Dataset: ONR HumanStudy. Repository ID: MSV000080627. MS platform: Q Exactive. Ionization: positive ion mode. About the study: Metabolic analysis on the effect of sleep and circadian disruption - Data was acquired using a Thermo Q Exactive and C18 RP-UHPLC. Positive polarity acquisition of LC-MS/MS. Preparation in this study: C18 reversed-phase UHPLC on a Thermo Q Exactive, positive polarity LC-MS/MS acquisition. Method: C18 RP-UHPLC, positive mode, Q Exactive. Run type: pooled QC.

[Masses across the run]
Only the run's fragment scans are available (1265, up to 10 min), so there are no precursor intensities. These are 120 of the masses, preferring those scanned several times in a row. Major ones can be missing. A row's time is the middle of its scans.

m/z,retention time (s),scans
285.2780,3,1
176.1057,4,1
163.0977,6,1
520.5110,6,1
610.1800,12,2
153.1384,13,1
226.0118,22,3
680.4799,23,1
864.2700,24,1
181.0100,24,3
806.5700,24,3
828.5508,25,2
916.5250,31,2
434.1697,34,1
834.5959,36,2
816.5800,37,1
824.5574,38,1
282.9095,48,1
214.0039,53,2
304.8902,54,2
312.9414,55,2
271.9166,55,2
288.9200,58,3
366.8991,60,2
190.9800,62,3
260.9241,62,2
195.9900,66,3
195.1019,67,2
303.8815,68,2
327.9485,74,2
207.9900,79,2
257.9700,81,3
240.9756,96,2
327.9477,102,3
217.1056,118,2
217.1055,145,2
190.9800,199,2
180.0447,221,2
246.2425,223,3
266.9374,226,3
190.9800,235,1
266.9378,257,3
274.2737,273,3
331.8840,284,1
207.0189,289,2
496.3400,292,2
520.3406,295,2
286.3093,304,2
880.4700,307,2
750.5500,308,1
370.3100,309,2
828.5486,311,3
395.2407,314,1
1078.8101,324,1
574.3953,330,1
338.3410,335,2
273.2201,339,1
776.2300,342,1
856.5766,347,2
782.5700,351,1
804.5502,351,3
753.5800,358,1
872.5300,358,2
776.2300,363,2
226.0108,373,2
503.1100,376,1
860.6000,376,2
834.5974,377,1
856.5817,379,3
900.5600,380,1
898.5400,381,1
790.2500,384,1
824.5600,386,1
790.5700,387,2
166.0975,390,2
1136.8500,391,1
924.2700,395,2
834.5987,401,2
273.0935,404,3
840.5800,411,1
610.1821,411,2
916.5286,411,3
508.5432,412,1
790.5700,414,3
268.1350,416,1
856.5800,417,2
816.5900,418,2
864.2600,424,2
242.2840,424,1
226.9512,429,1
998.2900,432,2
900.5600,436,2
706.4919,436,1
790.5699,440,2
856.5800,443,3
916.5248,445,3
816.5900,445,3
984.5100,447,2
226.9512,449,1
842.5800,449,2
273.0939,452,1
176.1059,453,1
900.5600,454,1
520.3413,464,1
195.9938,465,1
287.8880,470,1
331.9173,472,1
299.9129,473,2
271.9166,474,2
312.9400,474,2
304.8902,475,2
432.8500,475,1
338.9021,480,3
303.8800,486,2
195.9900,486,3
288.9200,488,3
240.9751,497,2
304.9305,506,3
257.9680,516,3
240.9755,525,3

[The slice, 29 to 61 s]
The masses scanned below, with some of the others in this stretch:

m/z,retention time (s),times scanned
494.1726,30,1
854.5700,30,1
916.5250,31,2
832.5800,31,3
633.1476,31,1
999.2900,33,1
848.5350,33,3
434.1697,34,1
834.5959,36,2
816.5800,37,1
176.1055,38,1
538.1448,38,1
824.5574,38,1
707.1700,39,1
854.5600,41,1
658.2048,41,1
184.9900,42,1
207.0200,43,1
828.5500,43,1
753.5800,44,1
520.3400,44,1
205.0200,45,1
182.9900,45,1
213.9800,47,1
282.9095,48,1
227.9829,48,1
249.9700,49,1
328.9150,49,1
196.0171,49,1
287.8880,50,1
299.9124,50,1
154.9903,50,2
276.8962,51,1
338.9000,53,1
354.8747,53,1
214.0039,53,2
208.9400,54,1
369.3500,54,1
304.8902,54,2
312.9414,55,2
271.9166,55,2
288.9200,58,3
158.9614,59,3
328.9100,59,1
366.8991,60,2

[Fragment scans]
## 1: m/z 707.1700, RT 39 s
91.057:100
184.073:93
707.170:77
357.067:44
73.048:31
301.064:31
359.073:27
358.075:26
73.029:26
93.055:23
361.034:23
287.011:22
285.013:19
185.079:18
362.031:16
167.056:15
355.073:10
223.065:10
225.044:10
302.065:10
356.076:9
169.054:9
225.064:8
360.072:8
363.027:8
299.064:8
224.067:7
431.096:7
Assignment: No confident match or formula.

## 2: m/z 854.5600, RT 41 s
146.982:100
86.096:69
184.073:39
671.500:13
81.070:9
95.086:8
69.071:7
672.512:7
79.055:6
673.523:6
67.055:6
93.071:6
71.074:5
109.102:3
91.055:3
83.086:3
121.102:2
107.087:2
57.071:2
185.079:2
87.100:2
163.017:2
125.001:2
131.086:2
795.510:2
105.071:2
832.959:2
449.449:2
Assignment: Ion C48H82NNaO8P+, likely [M+Na]+ of C48H82NO8P; structure open. Confidence 0.89. Class: Glycerophospholipids.
Annotated peaks:
67.055 = C5H7+
69.071 = C5H9+
79.055 = C6H7+
81.070 = C6H9+
86.096 = C5H12N+
93.071 = C7H9+
95.086 = C7H11+
146.982 = C2H5NaO4P+

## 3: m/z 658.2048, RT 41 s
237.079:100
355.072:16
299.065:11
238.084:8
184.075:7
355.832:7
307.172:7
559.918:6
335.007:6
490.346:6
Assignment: Tentative formulas, best first: C28H36NO17+, score 0.08.

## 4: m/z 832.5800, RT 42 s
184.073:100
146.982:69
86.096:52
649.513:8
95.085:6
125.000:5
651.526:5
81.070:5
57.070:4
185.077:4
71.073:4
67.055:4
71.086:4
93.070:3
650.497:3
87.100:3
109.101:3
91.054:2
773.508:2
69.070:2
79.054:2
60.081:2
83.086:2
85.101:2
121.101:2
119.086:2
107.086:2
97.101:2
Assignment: Best ion formula, uncertain: C46H84NNaO8P+. Confidence 0.81. Class: Glycerophospholipids.
Annotated peaks:
57.070 = C4H9+
81.070 = C6H9+
86.096 = C5H12N+
95.085 = C7H11+
146.982 = C2H5NaO4P+

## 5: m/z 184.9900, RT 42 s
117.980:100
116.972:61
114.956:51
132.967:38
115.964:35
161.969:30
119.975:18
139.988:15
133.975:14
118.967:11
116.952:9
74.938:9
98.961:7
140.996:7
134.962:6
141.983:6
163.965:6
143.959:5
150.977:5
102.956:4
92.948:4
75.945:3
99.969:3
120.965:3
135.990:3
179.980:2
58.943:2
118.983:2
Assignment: Likely inorganic or metal-containing ion. Confidence 0.80.

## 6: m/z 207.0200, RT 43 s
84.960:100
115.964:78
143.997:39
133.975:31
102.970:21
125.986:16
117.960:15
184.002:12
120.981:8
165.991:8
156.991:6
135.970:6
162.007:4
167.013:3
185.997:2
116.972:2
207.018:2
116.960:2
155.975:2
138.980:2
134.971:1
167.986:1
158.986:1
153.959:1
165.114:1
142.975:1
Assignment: Likely inorganic or metal-containing ion. Confidence 0.80.

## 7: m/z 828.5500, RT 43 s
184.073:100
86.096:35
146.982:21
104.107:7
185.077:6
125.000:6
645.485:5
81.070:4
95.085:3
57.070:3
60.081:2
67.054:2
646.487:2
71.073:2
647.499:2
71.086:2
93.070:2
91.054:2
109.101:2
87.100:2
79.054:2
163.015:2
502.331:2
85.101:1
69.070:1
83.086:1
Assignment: Probably PC 40:9, C48H78NO8P, as [M+H]+. Confidence 0.84.
Annotated peaks:
86.096 = C5H12N+
104.107 = C5H14NO+
125.000 = C2H6O4P+
184.073 = C5H15NO4P+

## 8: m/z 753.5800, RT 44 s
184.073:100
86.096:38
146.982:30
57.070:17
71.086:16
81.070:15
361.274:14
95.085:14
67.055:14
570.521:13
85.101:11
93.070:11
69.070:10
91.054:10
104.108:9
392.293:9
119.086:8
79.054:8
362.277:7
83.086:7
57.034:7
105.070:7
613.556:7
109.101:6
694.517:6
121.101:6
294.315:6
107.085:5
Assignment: No annotation.

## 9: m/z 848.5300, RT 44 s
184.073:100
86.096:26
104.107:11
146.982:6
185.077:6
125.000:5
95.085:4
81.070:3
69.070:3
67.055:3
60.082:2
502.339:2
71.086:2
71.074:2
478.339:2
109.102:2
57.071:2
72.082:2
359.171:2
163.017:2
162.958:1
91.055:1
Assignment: No confident match or formula.

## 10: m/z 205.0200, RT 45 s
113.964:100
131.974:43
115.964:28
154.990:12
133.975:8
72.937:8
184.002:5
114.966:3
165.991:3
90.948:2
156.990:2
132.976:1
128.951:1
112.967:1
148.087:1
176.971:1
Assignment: Likely inorganic or metal-containing ion. Confidence 0.80.

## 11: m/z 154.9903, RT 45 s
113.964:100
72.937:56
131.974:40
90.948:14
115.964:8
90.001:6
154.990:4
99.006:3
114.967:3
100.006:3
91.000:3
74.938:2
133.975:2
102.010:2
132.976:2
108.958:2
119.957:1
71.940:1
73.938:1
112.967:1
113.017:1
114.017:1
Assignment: Likely inorganic or metal-containing ion. Confidence 0.80.

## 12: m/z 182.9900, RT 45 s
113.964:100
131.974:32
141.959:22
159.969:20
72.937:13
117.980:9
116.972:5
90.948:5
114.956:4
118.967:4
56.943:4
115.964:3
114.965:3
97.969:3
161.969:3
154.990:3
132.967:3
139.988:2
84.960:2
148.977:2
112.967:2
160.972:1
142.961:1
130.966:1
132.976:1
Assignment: Likely inorganic or metal-containing ion. Confidence 0.80.

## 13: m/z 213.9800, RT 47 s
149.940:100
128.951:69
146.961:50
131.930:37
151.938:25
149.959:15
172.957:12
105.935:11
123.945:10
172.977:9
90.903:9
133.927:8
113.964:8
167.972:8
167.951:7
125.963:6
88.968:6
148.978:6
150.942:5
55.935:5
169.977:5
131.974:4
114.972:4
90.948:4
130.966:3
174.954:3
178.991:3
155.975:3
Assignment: Likely inorganic or metal-containing ion. Confidence 0.80.

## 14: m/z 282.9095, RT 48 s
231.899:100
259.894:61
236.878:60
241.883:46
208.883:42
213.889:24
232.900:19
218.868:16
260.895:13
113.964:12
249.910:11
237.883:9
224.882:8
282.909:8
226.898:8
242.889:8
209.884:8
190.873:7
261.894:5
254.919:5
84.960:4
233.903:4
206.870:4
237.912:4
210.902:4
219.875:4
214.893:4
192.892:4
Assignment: Likely inorganic or metal-containing ion. Confidence 0.80.

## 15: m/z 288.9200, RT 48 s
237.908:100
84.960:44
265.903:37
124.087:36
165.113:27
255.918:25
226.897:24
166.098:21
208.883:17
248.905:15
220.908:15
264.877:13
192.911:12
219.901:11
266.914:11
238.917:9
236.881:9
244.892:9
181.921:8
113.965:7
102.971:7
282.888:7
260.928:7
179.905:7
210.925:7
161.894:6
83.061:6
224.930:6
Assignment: Likely inorganic or metal-containing ion. Confidence 0.80.

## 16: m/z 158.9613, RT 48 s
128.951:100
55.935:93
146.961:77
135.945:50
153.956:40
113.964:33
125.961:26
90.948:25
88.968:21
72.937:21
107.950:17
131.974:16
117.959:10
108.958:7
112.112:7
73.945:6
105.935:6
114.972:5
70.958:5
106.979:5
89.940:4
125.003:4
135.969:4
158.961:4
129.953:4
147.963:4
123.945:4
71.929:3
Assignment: Likely salt cluster ion. Confidence 0.80.

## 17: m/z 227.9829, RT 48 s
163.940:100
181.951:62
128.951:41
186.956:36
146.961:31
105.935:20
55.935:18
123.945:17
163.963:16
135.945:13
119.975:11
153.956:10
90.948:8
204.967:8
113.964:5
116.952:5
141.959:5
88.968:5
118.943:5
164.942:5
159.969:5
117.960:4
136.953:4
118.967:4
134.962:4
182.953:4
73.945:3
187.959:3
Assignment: Likely inorganic or metal-containing ion. Confidence 0.80.

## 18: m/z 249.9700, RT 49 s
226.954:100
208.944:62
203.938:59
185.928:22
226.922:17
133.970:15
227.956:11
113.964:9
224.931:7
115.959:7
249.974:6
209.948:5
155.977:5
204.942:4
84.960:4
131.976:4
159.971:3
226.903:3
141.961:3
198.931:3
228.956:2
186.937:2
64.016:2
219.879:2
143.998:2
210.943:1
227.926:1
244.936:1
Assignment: Likely inorganic or metal-containing ion. Confidence 0.80.

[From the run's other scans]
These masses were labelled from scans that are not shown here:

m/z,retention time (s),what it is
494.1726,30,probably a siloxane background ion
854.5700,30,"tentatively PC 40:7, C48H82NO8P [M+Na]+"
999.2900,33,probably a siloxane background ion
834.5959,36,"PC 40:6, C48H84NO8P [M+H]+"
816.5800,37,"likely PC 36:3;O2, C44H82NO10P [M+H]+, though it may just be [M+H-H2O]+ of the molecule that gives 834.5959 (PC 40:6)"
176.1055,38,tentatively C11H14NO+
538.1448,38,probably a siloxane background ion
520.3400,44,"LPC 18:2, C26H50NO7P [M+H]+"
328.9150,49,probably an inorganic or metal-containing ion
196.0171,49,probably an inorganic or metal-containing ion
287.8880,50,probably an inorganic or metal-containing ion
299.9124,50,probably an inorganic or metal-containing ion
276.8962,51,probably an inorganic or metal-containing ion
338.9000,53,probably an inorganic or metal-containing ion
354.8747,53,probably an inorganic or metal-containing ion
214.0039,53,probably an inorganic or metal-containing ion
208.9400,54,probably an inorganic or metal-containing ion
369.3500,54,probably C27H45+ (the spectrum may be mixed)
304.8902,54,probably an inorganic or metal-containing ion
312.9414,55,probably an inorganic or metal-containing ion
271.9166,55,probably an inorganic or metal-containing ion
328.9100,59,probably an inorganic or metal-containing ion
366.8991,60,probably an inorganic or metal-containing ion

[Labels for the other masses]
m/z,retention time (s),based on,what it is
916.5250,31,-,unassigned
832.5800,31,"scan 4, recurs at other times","tentatively C46H84NNaO8P+ (perhaps background, or a peak's tail)"
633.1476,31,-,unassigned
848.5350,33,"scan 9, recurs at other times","unassigned (perhaps background, or a peak's tail)"
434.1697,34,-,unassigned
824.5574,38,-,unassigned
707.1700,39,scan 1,unassigned
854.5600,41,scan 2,probably C48H82NO8P [M+Na]+
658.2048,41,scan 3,unassigned
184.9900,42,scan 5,probably an inorganic or metal-containing ion
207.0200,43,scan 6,probably an inorganic or metal-containing ion
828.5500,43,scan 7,"likely PC 40:9, C48H78NO8P [M+H]+"
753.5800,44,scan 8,unassigned
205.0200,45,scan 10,probably an inorganic or metal-containing ion
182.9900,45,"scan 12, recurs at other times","probably an inorganic or metal-containing ion (perhaps background, or a peak's tail)"
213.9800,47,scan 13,probably an inorganic or metal-containing ion
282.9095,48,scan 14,probably an inorganic or metal-containing ion
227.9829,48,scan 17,probably an inorganic or metal-containing ion
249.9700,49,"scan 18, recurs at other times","probably an inorganic or metal-containing ion (perhaps background, or a peak's tail)"
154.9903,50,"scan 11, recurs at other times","probably an inorganic or metal-containing ion (perhaps background, or a peak's tail)"
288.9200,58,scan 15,probably an inorganic or metal-containing ion
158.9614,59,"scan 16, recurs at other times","probably a salt cluster ion (perhaps background, or a peak's tail)"